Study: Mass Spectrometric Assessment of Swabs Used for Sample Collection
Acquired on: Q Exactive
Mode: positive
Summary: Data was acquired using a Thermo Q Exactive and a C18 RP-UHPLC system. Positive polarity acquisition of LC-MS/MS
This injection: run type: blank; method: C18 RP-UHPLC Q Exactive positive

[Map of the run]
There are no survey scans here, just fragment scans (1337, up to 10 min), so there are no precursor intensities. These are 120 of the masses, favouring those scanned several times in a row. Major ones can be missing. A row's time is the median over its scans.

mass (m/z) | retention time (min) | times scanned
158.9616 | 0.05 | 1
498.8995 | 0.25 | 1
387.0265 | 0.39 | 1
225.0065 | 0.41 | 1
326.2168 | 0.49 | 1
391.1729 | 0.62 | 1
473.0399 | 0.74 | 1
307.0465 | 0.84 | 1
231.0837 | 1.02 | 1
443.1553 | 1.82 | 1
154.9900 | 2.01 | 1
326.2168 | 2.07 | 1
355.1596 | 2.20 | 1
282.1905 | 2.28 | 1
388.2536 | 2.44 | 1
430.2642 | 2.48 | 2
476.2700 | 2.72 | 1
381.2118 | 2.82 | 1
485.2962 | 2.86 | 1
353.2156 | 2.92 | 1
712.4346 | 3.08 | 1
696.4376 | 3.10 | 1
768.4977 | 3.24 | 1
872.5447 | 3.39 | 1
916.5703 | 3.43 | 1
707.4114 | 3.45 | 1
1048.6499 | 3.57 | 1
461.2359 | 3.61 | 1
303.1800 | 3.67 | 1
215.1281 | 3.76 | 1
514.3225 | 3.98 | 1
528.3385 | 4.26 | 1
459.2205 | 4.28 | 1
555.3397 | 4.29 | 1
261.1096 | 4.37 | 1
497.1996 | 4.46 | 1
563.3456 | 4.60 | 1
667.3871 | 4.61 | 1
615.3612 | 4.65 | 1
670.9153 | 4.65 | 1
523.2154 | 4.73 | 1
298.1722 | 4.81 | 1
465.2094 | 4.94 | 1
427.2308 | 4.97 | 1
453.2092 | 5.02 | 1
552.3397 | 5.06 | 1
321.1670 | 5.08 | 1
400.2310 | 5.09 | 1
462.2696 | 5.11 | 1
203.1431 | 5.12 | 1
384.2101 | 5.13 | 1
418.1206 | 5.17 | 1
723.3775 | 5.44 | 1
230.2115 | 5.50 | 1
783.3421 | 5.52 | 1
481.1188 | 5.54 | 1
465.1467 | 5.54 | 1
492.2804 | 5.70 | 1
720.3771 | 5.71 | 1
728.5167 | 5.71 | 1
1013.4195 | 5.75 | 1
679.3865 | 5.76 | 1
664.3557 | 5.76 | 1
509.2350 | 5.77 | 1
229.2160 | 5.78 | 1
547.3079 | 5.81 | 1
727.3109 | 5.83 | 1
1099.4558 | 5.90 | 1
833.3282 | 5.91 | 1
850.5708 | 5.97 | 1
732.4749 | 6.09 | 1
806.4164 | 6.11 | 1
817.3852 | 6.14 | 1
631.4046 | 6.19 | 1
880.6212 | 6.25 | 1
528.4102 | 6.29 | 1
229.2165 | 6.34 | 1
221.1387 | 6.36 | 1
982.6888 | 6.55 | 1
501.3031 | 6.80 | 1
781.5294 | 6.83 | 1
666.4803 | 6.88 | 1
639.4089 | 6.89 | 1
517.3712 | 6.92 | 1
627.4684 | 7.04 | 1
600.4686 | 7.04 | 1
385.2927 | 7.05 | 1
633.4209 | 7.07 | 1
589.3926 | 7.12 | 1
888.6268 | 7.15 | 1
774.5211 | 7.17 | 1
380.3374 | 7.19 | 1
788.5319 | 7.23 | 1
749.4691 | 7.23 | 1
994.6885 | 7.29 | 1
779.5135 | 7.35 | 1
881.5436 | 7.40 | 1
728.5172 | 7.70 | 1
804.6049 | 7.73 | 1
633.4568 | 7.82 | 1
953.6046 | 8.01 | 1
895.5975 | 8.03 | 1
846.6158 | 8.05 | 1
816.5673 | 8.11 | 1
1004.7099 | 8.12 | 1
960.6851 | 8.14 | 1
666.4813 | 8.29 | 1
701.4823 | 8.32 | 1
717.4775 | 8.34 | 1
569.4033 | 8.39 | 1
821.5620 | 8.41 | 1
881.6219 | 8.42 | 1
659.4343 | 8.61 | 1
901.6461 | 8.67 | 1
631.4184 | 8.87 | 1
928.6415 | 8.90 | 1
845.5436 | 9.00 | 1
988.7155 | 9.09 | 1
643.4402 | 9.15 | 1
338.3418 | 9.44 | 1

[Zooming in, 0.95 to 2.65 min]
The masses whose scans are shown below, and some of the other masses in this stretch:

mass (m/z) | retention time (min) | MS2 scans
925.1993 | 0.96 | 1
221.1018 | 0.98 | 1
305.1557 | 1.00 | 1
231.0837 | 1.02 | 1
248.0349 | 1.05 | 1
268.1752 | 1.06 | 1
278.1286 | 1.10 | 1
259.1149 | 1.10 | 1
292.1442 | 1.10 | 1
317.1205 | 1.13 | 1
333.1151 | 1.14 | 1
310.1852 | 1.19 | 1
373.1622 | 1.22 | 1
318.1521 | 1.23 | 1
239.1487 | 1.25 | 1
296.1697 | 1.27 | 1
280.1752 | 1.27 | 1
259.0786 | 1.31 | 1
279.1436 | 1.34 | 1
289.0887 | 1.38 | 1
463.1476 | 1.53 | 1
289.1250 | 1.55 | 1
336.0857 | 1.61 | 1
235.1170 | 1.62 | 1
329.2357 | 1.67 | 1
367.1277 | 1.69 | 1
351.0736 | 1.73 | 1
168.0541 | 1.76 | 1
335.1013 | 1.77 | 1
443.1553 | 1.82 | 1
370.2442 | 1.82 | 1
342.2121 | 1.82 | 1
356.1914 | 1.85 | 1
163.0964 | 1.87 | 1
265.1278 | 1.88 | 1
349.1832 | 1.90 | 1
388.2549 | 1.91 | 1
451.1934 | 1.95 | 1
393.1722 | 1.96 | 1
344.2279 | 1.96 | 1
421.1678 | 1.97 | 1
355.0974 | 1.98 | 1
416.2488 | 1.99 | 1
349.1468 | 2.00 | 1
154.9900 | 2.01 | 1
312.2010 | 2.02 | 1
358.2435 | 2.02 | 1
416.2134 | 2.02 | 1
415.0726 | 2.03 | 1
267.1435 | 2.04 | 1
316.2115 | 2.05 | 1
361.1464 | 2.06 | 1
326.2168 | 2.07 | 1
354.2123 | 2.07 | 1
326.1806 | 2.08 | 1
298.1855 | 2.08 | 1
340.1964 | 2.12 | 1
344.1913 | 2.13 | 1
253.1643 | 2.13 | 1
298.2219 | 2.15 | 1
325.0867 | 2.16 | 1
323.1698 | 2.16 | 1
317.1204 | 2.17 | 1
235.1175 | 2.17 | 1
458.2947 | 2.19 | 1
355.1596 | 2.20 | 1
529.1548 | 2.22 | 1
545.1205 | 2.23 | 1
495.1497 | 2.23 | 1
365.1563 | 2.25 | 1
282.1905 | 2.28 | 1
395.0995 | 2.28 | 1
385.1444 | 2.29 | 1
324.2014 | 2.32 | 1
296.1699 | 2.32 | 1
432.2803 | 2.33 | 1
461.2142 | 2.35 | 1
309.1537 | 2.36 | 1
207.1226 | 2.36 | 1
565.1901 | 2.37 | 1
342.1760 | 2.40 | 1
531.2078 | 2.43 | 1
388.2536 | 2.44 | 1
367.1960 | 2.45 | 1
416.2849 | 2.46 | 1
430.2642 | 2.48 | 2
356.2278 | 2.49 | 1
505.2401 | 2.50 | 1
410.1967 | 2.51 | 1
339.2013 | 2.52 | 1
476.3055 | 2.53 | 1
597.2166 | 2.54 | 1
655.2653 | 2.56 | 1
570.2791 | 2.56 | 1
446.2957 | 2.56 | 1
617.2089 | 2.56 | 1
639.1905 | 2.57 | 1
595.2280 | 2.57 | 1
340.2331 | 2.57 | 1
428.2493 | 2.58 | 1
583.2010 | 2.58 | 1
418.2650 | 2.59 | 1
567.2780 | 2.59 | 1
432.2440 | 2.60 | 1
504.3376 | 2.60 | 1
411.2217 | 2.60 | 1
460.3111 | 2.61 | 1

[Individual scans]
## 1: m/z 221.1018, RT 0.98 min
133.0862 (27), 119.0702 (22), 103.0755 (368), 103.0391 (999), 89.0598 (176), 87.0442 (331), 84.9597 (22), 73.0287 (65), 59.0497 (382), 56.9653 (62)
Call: Ion C9H17O6+, likely [M+H]+ of C9H16O6; structure open.
Peak formulas, by exact mass:
103.0755: C5H11O2+
103.0391: C4H7O3+
89.0598: C4H9O2+
87.0442: C4H7O2+
73.0287: C3H5O2+
59.0497: C3H7O+

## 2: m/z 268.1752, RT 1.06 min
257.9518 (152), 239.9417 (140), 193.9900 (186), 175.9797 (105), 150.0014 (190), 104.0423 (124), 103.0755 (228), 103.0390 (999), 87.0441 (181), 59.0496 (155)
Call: Ion C11H26NO6+, likely [M+NH4]+ of C11H22O6; structure open.
Peak formulas, by exact mass:
103.0755: C5H11O2+
103.0390: C4H7O3+
87.0441: C4H7O2+
59.0496: C3H7O+

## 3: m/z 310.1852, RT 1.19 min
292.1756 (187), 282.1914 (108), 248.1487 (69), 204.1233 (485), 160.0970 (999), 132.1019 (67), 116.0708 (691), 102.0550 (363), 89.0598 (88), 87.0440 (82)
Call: Ion C13H28NO7+, likely [M+H]+ of C13H27NO7; structure open.
Peak formulas, by exact mass:
292.1756: C13H26NO6+
282.1914: C12H28NO6+
248.1487: C11H22NO5+
204.1233: C9H18NO4+
160.0970: C7H14NO3+
132.1019: C6H14NO2+
116.0708: C5H10NO2+
102.0550: C4H8NO2+
89.0598: C4H9O2+
87.0440: C4H7O2+
Ranked candidates for C13H27NO7 [M+H]+:
O=CN(CCOCCOCCO)CCOCCOCCO (in silico), p=16%
CNC(=O)COCCOCCOCCOCCOCCO, p=5%
something else, p=79%

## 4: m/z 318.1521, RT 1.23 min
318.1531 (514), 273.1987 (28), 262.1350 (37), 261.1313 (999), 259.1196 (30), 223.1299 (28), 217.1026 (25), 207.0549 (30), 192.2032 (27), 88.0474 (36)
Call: Ion C12H25NNaO7+, likely [M+Na]+ of C12H25NO7; structure open. Likely class: Carboxylic acids and derivatives. This ion alone may not settle the call.
Peak formulas, by exact mass:
318.1531: precursor
261.1313: C10H22NaO6+

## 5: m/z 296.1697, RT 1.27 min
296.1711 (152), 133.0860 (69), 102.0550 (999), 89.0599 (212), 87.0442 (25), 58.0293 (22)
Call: Appears at about the same time as scan 4, and together they fit one molecule, C12H25NO7, as [M+Na]+ there and [M+H]+ here. The ion is then C12H26NO7+.
Peak formulas, by exact mass:
296.1711: precursor
102.0550: C4H8NO2+
89.0599: C4H9O2+
Ranked candidates for C12H25NO7 [M+H]+:
CNC(=O)OCCOCCOCCOCCOCCO, p=16%
NCC(=O)OCCOCCOCCOCCOCCO (in silico), p=14%
NC(=O)COCCOCCOCCOCCOCCO, p=8%
something else, p=62%

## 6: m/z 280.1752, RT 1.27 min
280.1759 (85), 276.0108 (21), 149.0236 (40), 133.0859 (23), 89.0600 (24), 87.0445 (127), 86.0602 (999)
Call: Ion C12H26NO6+, likely [M+H]+ of C12H25NO6; structure open.
Peak formulas, by exact mass:
280.1759: precursor
87.0445: C4H7O2+
86.0602: C4H8NO+
Ranked candidates for C12H25NO6 [M+H]+:
NCCCC(=O)OCCOCCOCCOCCO, p=36%
CC(=O)NCCOCCOCCOCCOCCO (in silico), p=8%
4-[2-[2-[2-(2-hydroxyethoxy)ethoxy]ethoxy]ethoxy]butanamide, NC(=O)CCCOCCOCCOCCOCCO, p=5%
something else, p=51%

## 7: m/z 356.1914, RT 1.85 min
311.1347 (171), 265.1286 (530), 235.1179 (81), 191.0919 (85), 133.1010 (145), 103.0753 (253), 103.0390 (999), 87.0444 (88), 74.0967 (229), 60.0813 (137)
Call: The ion is C14H30NO9+. Likely class: Carboxylic acids and derivatives.
Peak formulas, by exact mass:
311.1347: C12H23O9+
265.1286: C11H21O7+
235.1179: C10H19O6+
191.0919: C8H15O5+
103.0753: C5H11O2+
103.0390: C4H7O3+
87.0444: C4H7O2+

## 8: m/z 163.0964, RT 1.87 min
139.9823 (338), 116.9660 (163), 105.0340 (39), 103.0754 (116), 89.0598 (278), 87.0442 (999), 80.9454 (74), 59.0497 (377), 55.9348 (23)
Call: Ion C7H15O4+, likely [M+H]+ of C7H14O4; structure open.
Peak formulas, by exact mass:
103.0754: C5H11O2+
89.0598: C4H9O2+
87.0442: C4H7O2+
59.0497: C3H7O+

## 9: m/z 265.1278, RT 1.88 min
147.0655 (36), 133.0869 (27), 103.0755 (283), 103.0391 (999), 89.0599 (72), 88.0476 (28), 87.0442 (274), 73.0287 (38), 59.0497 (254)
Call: The ion is C11H21O7+.
Peak formulas, by exact mass:
103.0755: C5H11O2+
103.0391: C4H7O3+
89.0599: C4H9O2+
87.0442: C4H7O2+
59.0497: C3H7O+

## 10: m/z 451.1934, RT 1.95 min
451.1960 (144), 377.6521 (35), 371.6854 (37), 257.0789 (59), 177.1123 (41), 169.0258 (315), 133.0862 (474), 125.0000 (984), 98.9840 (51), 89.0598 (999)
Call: Ion C16H36O12P+, likely [M+H]+ of C16H35O12P; structure open. Likely class: Organic phosphoric acids and derivatives.
Peak formulas, by exact mass:
451.1960: precursor
257.0789: C8H18O7P+
169.0258: C4H10O5P+
125.0000: C2H6O4P+
98.9840: H4O4P+
89.0598: C4H9O2+
Ranked candidates for C16H35O12P [M+H]+:
O=P(O)(O)OCCOCCOCCOCCOCCOCCOCCOCCO (in silico), p=10%
O=P(O)(OCCOCCOCCOCCO)OCCOCCOCCOCCO (in silico), p=6%
something else, p=84%

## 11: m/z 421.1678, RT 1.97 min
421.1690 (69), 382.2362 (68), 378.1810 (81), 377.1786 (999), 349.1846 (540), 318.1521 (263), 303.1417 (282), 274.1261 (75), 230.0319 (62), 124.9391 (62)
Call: Ion C16H30NaO11+, likely [M+Na]+ of C16H30O11; structure open. This ion alone may not settle the call.
Peak formulas, by exact mass:
421.1690: precursor
377.1786: C15H30NaO9+
303.1417: C12H24NaO7+

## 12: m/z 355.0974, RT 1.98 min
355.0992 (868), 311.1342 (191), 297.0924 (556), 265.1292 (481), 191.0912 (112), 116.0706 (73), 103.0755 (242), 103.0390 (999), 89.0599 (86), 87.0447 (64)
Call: By mass alone: 116.0706 C5H10NO2+, 103.0755 C5H11O2+, 103.0390 C4H7O3+, 89.0599 C4H9O2+, 87.0447 C4H7O2+. No confident formula. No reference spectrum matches.

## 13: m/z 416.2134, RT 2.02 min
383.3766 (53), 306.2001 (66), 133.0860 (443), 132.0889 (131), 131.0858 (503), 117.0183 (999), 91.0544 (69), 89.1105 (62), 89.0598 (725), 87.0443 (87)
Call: Elutes with scan 11, and together they fit one molecule, C16H30O11, as [M+Na]+ there and [M+NH4]+ here. Without that clue: By mass alone: 131.0858 C10H11+, 91.0544 C7H7+, 89.0598 C4H9O2+, 87.0443 C4H7O2+. Tentative formulas, best first: C16H34NO11+ 0.41. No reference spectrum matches.

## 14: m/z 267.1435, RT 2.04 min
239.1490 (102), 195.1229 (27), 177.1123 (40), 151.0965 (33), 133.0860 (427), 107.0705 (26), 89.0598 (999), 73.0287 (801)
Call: The ion is C11H23O7+.
Peak formulas, by exact mass:
239.1490: C10H23O6+
89.0598: C4H9O2+
73.0287: C3H5O2+

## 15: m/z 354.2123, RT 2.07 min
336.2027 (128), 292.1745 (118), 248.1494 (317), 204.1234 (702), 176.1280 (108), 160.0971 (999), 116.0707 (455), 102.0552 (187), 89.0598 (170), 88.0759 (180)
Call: The ion is C15H32NO8+.
Peak formulas, by exact mass:
336.2027: C15H30NO7+
248.1494: C11H22NO5+
204.1234: C9H18NO4+
176.1280: C8H18NO3+
160.0971: C7H14NO3+
116.0707: C5H10NO2+
102.0552: C4H8NO2+
89.0598: C4H9O2+
88.0759: C4H10NO+

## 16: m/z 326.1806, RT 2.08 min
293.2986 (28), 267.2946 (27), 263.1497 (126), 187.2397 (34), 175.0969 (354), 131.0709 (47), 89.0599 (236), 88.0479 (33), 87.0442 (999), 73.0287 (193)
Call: Ion C13H28NO8+, likely [M+NH4]+ of C13H24O8; structure open. Likely class: Carboxylic acids and derivatives.
Peak formulas, by exact mass:
263.1497: C12H23O6+
175.0969: C8H15O4+
131.0709: C6H11O3+
89.0599: C4H9O2+
87.0442: C4H7O2+
73.0287: C3H5O2+
Ranked candidates for C13H24O8 [M+NH4]+:
O=CCOCCOCCOCCOCCOCCOC=O (in silico), p=12%
CC(=O)OCCOCCOCCOCCOCCOC=O (in silico), p=9%
something else, p=79%

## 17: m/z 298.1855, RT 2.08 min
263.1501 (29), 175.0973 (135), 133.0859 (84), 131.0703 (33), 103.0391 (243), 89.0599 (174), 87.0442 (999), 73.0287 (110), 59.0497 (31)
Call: Ion C12H28NO7+, likely [M+NH4]+ of C12H24O7; structure open.
Peak formulas, by exact mass:
103.0391: C4H7O3+
89.0599: C4H9O2+
87.0442: C4H7O2+
73.0287: C3H5O2+
Ranked candidates for C12H24O7 [M+NH4]+:
O=CCOCCOCCOCCOCCOCCO, p=13%
1,4,7,10,13,16-hexaoxacyclooctadecan-2-ol, OC1COCCOCCOCCOCCOCCO1, p=6%
something else, p=81%

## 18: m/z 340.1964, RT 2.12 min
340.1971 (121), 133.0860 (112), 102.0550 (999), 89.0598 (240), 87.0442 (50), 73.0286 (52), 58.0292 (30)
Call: The ion is C14H30NO8+. Likely class: Carboxylic acids and derivatives.
Peak formulas, by exact mass:
340.1971: precursor
102.0550: C4H8NO2+
89.0598: C4H9O2+
87.0442: C4H7O2+
73.0286: C3H5O2+

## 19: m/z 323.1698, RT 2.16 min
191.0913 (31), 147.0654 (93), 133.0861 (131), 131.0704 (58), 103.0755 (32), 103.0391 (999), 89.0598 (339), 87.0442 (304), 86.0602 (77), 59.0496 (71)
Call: The ion is C14H27O8+.
Peak formulas, by exact mass:
147.0654: C6H11O4+
131.0704: C6H11O3+
103.0391: C4H7O3+
89.0598: C4H9O2+
87.0442: C4H7O2+
59.0496: C3H7O+
Ranked candidates for C14H26O8 [M+H]+:
1,4,7,10,13,16,19-heptaoxacyclohenicosan-2-one, O=C1COCCOCCOCCOCCOCCOCCO1, p=43%
something else, p=57%

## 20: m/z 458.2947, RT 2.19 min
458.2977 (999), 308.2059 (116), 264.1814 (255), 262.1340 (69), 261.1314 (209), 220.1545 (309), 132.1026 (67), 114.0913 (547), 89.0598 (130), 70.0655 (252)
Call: Ion C20H44NO10+, likely [M+H]+ of C20H43NO10; structure open.
Peak formulas, by exact mass:
458.2977: precursor
308.2059: C14H30NO6+
264.1814: C12H26NO5+
220.1545: C10H22NO4+
132.1026: C6H14NO2+
114.0913: C6H12NO+
89.0598: C4H9O2+
70.0655: C4H8N+
Ranked candidates for C20H43NO10 [M+H]+:
OCCOCCOCCOCCNCCOCCOCCOCCOCCOCCO, p=34%
OCCOCCOCCOCCOCCNCCOCCOCCOCCOCCO, p=16%
something else, p=50%

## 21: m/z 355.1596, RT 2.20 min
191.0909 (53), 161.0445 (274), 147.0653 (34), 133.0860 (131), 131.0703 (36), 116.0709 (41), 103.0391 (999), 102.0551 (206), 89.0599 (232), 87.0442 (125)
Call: Ion C14H27O10+, likely [M+H]+ of C14H26O10; structure open. Likely class: Carboxylic acids and derivatives.
Peak formulas, by exact mass:
191.0909: C8H15O5+
161.0445: C6H9O5+
103.0391: C4H7O3+
89.0599: C4H9O2+
87.0442: C4H7O2+

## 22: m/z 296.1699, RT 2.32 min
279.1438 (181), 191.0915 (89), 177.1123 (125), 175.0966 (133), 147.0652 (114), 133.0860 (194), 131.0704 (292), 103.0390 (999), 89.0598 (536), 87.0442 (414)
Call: The ion is C12H26NO7+.
Peak formulas, by exact mass:
279.1438: C12H23O7+
191.0915: C8H15O5+
175.0966: C8H15O4+
147.0652: C6H11O4+
131.0704: C6H11O3+
103.0390: C4H7O3+
89.0598: C4H9O2+
87.0442: C4H7O2+

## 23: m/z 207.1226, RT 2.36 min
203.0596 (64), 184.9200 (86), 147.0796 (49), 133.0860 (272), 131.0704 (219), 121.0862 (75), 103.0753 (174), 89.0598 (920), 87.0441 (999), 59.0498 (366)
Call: [M+H]+ of C9H18O5; a weak lead is methyl 3-[2-(2-methoxyethoxy)ethoxy]propanoate, COCCOCCOCCC(=O)OC or something close to it.
Peak formulas, by exact mass:
131.0704: C6H11O3+
121.0862: C5H13O3+
103.0753: C5H11O2+
89.0598: C4H9O2+
87.0441: C4H7O2+
59.0498: C3H7O+
Ranked candidates for C9H18O5 [M+H]+:
methyl 3-[2-(2-methoxyethoxy)ethoxy]propanoate, COCCOCCOCCC(=O)OC, p=37%
something else, p=63%

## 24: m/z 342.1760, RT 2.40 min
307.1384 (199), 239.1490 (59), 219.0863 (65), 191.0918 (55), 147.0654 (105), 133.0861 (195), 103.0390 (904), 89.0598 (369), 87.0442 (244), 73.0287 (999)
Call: Ion C13H28NO9+, likely [M+NH4]+ of C13H24O9; structure open.
Peak formulas, by exact mass:
307.1384: C13H23O8+
239.1490: C10H23O6+
191.0918: C8H15O5+
147.0654: C6H11O4+
103.0390: C4H7O3+
89.0598: C4H9O2+
87.0442: C4H7O2+
73.0287: C3H5O2+
Ranked candidates for C13H24O9 [M+NH4]+:
O=COCCOCCOCCOCCOCCOCC(=O)O (in silico), p=9%
O=COC(=O)COCCOCCOCCOCCOCCO (in silico), p=6%
something else, p=85%

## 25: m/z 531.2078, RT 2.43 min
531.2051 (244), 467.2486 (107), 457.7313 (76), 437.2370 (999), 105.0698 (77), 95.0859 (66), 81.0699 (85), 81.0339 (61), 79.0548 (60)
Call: By mass alone: 105.0698 C8H9+, 95.0859 C7H11+, 81.0699 C6H9+, 81.0339 C5H5O+, 79.0548 C6H7+. No confident formula. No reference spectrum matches.

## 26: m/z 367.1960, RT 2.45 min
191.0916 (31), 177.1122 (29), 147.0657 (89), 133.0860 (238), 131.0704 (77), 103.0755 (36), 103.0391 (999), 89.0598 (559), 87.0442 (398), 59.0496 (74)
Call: Ion C16H31O9+, likely [M+H]+ of C16H30O9; structure open.
Peak formulas, by exact mass:
147.0657: C6H11O4+
131.0704: C6H11O3+
103.0391: C4H7O3+
89.0598: C4H9O2+
87.0442: C4H7O2+
59.0496: C3H7O+
Ranked candidates for C16H30O9 [M+H]+:
O=C1COCCOCCOCCOCCOCCOCCOCCO1 (in silico), p=17%
something else, p=83%

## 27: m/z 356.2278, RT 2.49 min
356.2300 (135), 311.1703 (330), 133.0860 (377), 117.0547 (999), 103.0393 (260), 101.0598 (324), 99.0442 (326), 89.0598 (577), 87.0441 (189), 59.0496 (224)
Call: Tentative composition C15H34NO8+.
Peak formulas, by exact mass:
356.2300: precursor
311.1703: C13H27O8+
117.0547: C5H9O3+
103.0393: C4H7O3+
101.0598: C5H9O2+
99.0442: C5H7O2+
89.0598: C4H9O2+
87.0441: C4H7O2+
59.0496: C3H7O+
Ranked candidates for C15H30O8 [M+NH4]+:
CCOCCOCCOCCOCCOCCOCC(=O)OC, p=26%
CCOC(=O)CCOCCOCCOCCOCCOCCO, p=7%
something else, p=67%

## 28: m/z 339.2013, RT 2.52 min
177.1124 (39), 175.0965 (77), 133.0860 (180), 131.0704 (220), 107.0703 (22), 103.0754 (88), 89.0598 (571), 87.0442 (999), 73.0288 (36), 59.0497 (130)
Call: Ion C15H31O8+, likely [M+H]+ of C15H30O8; structure open.
Peak formulas, by exact mass:
175.0965: C8H15O4+
131.0704: C6H11O3+
103.0754: C5H11O2+
89.0598: C4H9O2+
87.0442: C4H7O2+
59.0497: C3H7O+
Ranked candidates for C15H30O8 [M+H]+:
COCCOCCOCCOCCOCCOCCC(=O)OC, p=32%
something else, p=68%

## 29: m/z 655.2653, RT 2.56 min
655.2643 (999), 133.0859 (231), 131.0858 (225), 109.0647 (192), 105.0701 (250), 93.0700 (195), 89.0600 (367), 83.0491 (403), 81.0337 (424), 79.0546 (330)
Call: Tentative formulas, best first: C24H47O20+ 0.58; C37H39N2O9+ 0.10. The first would be C24H46O20 as [M+H]+. If C24H47O20+: peaks explained: 131.0858 C10H11+, 109.0647 C7H9O+, 105.0701 C8H9+, 93.0700 C7H9+, 89.0600 C4H9O2+, 83.0491 C5H7O+, 81.0337 C5H5O+, 79.0546 C6H7+. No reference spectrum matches.

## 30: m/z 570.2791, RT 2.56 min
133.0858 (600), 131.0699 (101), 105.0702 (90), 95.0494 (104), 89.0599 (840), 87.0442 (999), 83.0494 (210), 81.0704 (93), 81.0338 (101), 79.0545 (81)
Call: By mass alone: 105.0702 C8H9+, 95.0494 C6H7O+, 89.0599 C4H9O2+, 87.0442 C4H7O2+, 83.0494 C5H7O+, 81.0704 C6H9+, 81.0338 C5H5O+, 79.0545 C6H7+. No confident formula. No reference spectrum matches.

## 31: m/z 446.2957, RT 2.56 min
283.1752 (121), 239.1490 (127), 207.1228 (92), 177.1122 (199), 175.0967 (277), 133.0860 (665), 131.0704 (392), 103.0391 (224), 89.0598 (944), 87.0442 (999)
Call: Ion C19H44NO10+, likely [M+NH4]+ of C19H40O10; structure open. Likely class: Organooxygen compounds.
Peak formulas, by exact mass:
283.1752: C12H27O7+
239.1490: C10H23O6+
207.1228: C9H19O5+
175.0967: C8H15O4+
131.0704: C6H11O3+
103.0391: C4H7O3+
89.0598: C4H9O2+
87.0442: C4H7O2+

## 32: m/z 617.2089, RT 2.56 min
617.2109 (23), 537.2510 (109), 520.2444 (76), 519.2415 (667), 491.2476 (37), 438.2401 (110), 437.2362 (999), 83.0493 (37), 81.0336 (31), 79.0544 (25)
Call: Losses from the precursor: SO3 to 537.2510. Tentative formulas, best first: C28H41O11S2+ 0.19. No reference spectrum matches.

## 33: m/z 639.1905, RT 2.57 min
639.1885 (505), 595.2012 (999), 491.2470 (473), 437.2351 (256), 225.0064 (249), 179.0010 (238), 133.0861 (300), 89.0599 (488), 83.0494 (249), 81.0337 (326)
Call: Losses from the precursor: CO2 to 595.2012. By mass alone: 89.0599 C4H9O2+, 83.0494 C5H7O+, 81.0337 C5H5O+. No confident formula. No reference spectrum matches.

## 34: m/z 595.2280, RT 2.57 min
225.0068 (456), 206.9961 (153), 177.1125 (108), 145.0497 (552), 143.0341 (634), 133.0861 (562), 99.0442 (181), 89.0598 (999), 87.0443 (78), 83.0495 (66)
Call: Tentative composition C27H38NaO13+. What was isolated is the M+2 isotope of that ion.

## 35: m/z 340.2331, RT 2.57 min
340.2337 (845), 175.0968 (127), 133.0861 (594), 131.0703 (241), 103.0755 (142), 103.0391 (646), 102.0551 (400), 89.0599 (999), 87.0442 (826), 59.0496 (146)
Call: Tentative composition C15H34NO7+. This ion alone may not settle the call.
Peak formulas, by exact mass:
340.2337: precursor
175.0968: C8H15O4+
131.0703: C6H11O3+
103.0755: C5H11O2+
103.0391: C4H7O3+
102.0551: C4H8NO2+
89.0599: C4H9O2+
87.0442: C4H7O2+
59.0496: C3H7O+

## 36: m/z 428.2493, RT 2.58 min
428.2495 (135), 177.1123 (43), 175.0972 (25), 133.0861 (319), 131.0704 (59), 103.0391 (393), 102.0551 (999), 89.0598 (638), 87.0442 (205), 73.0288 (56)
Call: Ion C18H38NO10+, likely [M+H]+ of C18H37NO10; structure open.
Peak formulas, by exact mass:
428.2495: precursor
131.0704: C6H11O3+
103.0391: C4H7O3+
102.0551: C4H8NO2+
89.0598: C4H9O2+
87.0442: C4H7O2+
73.0288: C3H5O2+
Ranked candidates for C18H37NO10 [M+H]+:
NC(=O)COCCOCCOCCOCCOCCOCCOCCOCCO (in silico), p=6%
CNC(=O)OCCOCCOCCOCCOCCOCCOCCOCCO (in silico), p=6%
something else, p=88%

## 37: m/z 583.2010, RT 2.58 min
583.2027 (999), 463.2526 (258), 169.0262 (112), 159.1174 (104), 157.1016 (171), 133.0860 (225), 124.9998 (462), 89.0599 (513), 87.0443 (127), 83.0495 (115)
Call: By mass alone: 159.1174 C12H15+, 157.1016 C12H13+, 89.0599 C4H9O2+, 87.0443 C4H7O2+, 83.0495 C5H7O+. No confident formula. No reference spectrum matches.

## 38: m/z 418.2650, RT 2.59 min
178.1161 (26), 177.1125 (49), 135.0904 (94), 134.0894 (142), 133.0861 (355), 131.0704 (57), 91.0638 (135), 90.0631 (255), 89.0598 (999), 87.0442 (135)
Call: Ion C17H40NO10+, likely [M+NH4]+ of C17H36O10; structure open.
Peak formulas, by exact mass:
131.0704: C6H11O3+
89.0598: C4H9O2+
87.0442: C4H7O2+
Ranked candidates for C17H36O10 [M+NH4]+:
OCCOCCOCCOCCOCCOCC(O)COCCOCCO (in silico), p=5%
OCCOCCOCCOCCOCCOCCOCCOCCOCO (in silico), p=4%
COC(O)COCCOCCOCCOCCOCCOCCOCCO, p=3%
something else, p=88%

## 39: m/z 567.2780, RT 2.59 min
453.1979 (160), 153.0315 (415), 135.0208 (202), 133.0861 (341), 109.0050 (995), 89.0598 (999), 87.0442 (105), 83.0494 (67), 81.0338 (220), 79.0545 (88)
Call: By mass alone: 89.0598 C4H9O2+, 87.0442 C4H7O2+, 83.0494 C5H7O+, 81.0338 C5H5O+, 79.0545 C6H7+. Tentative formulas, best first: C22H48O14P+ 0.28. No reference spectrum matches.

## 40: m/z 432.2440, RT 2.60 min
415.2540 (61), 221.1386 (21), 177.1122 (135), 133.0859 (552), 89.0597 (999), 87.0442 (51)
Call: Tentative composition C17H38NO11+.
Peak formulas, by exact mass:
89.0597: C4H9O2+
87.0442: C4H7O2+
Ranked candidates for C17H34O11 [M+NH4]+:
O=C(O)OCCOCCOCCOCCOCCOCCOCCOCCO, p=49%
something else, p=51%

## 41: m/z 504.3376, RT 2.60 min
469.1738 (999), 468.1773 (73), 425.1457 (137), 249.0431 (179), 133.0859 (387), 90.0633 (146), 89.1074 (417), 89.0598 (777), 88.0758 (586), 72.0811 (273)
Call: Tentative composition C22H50NO11+. Likely class: Organooxygen compounds. A better scan would help confirm this.
Peak formulas, by exact mass:
89.0598: C4H9O2+

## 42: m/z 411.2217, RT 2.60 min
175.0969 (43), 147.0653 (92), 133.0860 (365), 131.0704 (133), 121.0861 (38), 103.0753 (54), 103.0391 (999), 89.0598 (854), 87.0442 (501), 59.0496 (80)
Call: Ion C18H35O10+, likely [M+H]+ of C18H34O10; structure open.
Peak formulas, by exact mass:
175.0969: C8H15O4+
147.0653: C6H11O4+
131.0704: C6H11O3+
103.0753: C5H11O2+
103.0391: C4H7O3+
89.0598: C4H9O2+
87.0442: C4H7O2+
59.0496: C3H7O+
Ranked candidates for C18H34O10 [M+H]+:
O=C1COCCOCCOCCOCCOCCOCCOCCOCCO1 (in silico), p=15%
something else, p=85%

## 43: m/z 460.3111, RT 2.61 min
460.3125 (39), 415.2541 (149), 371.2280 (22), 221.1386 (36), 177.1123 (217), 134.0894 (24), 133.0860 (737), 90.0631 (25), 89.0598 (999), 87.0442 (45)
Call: Tentatively PEG-10EO, CCOCCOCCOCCOCCOCCOCCOCCOCCOCCO (C20H42O10, [M+NH4]+). Likely class: Organooxygen compounds.
Peak formulas, by exact mass:
460.3125: precursor
415.2541: C18H39O10+
89.0598: C4H9O2+
87.0442: C4H7O2+
Ranked candidates for C20H42O10 [M+NH4]+:
PEG-10EO, CCOCCOCCOCCOCCOCCOCCOCCOCCOCCO, p=55%
something else, p=45%

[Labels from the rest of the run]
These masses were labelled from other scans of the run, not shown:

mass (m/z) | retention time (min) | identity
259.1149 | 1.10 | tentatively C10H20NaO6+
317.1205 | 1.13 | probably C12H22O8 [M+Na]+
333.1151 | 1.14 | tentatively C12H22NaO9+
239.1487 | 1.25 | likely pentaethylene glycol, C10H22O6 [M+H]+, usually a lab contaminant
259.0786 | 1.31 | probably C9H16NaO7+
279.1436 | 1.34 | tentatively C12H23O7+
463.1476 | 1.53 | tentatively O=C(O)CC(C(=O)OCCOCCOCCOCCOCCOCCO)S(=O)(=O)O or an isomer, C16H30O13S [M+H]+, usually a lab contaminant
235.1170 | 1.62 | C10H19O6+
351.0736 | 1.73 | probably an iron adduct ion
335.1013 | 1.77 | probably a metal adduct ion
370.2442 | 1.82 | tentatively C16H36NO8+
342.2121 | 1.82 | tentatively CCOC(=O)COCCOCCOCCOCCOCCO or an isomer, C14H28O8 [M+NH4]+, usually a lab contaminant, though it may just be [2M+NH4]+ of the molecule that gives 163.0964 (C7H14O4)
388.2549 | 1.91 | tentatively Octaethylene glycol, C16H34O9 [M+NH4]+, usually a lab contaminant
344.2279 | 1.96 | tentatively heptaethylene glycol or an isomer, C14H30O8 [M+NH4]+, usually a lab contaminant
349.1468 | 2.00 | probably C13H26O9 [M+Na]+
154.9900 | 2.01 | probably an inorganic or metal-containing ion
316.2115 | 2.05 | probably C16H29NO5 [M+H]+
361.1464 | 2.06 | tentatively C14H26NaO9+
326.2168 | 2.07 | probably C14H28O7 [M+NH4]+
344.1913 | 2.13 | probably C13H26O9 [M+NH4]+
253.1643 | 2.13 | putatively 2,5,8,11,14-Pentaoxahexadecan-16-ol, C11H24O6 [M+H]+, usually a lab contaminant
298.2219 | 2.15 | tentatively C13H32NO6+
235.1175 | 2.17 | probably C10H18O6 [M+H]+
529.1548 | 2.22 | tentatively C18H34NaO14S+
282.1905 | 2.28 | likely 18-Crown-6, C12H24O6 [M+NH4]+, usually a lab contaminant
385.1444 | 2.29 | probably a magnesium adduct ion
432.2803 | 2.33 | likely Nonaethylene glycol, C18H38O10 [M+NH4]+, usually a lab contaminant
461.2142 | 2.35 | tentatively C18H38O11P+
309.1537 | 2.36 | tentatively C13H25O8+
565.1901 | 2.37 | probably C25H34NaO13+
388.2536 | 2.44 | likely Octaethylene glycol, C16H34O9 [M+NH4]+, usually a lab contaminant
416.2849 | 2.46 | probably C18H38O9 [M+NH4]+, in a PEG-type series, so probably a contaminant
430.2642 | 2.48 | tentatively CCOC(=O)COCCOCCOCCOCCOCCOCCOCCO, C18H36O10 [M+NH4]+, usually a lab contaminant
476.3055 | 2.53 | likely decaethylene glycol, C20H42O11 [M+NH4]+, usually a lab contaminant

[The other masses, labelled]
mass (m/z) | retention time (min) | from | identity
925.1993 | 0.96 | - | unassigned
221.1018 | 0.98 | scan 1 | probably C9H16O6 [M+H]+
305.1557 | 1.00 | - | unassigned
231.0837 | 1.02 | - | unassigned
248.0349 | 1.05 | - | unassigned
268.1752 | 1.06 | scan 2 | probably C11H22O6 [M+NH4]+
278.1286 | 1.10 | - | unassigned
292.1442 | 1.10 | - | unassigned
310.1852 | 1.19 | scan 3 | probably C13H27NO7 [M+H]+
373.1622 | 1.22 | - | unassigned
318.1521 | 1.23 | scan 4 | probably C12H25NO7 [M+Na]+
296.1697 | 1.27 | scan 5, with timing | probably [M+H]+ of the molecule that gives 318.1521 (C12H25NO7)
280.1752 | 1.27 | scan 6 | probably C12H25NO6 [M+H]+
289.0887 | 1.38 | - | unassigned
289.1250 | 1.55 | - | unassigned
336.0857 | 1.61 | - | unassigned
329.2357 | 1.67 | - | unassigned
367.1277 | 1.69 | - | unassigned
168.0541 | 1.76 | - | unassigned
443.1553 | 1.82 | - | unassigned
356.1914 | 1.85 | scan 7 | C14H30NO9+
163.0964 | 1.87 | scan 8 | probably C7H14O4 [M+H]+
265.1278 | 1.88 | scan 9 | C11H21O7+
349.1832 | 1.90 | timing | probably [M+Na]+ of the molecule that gives 344.2279 (tentatively heptaethylene glycol or an isomer), usually a lab contaminant
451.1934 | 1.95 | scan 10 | probably C16H35O12P [M+H]+
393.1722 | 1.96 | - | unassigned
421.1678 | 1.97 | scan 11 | probably C16H30O11 [M+Na]+
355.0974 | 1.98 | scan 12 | unassigned
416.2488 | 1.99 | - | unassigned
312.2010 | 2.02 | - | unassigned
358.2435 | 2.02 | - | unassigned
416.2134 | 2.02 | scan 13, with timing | probably [M+NH4]+ of the molecule that gives 421.1678 (C16H30O11)
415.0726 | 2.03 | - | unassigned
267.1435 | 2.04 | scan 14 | C11H23O7+
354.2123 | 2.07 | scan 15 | C15H32NO8+
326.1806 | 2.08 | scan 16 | probably C13H24O8 [M+NH4]+
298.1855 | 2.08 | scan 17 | probably C12H24O7 [M+NH4]+
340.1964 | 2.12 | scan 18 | C14H30NO8+
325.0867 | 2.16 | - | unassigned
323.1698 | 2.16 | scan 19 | C14H27O8+, in a PEG-type series, so probably a contaminant
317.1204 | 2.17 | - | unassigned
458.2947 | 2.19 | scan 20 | probably C20H43NO10 [M+H]+
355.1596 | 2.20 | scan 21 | probably C14H26O10 [M+H]+
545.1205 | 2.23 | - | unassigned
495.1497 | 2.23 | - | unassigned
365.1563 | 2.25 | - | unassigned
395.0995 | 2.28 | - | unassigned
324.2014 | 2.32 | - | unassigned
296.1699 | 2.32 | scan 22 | C12H26NO7+
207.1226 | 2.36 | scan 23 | tentatively methyl 3-[2-(2-methoxyethoxy)ethoxy]propanoate or an isomer, C9H18O5 [M+H]+, usually a lab contaminant
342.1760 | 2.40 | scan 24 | probably C13H24O9 [M+NH4]+
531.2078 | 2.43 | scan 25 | unassigned
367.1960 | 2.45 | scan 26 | probably C16H30O9 [M+H]+, in a PEG-type series, so probably a contaminant
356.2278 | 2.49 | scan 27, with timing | probably [M+NH4]+ of the molecule that gives 339.2013 (C15H30O8)
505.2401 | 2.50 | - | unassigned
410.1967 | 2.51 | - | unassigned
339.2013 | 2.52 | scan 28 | probably C15H30O8 [M+H]+
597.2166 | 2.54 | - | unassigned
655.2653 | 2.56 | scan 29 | unassigned
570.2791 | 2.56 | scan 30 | unassigned
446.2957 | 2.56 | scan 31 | probably C19H40O10 [M+NH4]+, in a PEG-type series, so probably a contaminant
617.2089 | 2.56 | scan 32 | unassigned
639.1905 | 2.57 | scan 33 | unassigned
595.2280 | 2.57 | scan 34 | perhaps an isotope peak of C27H38NaO13+
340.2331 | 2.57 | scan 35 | tentatively C15H34NO7+
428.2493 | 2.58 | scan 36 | probably C18H37NO10 [M+H]+
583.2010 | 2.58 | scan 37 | unassigned
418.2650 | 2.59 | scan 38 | probably C17H36O10 [M+NH4]+
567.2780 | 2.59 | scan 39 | unassigned
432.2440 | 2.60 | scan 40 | tentatively C17H38NO11+
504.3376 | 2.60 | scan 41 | tentatively C22H50NO11+, in a PEG-type series, so probably a contaminant
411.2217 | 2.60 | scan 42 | probably C18H34O10 [M+H]+, in a PEG-type series, so probably a contaminant
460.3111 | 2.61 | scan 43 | tentatively PEG-10EO, C20H42O10 [M+NH4]+, usually a lab contaminant

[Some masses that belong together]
- At 1.23 min, 2 masses probably come from one molecule, C12H25NO7: 318.1521 [M+Na]+ and 296.1697 [M+H]+.
- At 1.96 min, 2 masses probably come from one molecule, tentatively heptaethylene glycol or an isomer (C14H30O8), usually a lab contaminant: 344.2279 [M+NH4]+ and 349.1832 [M+Na]+.
- At 1.97 min, 2 masses probably come from one molecule, C16H30O11: 421.1678 [M+Na]+ and 416.2134 [M+NH4]+.
- At 2.52 min, 2 masses probably come from one molecule, C15H30O8: 339.2013 [M+H]+ and 356.2278 [M+NH4]+.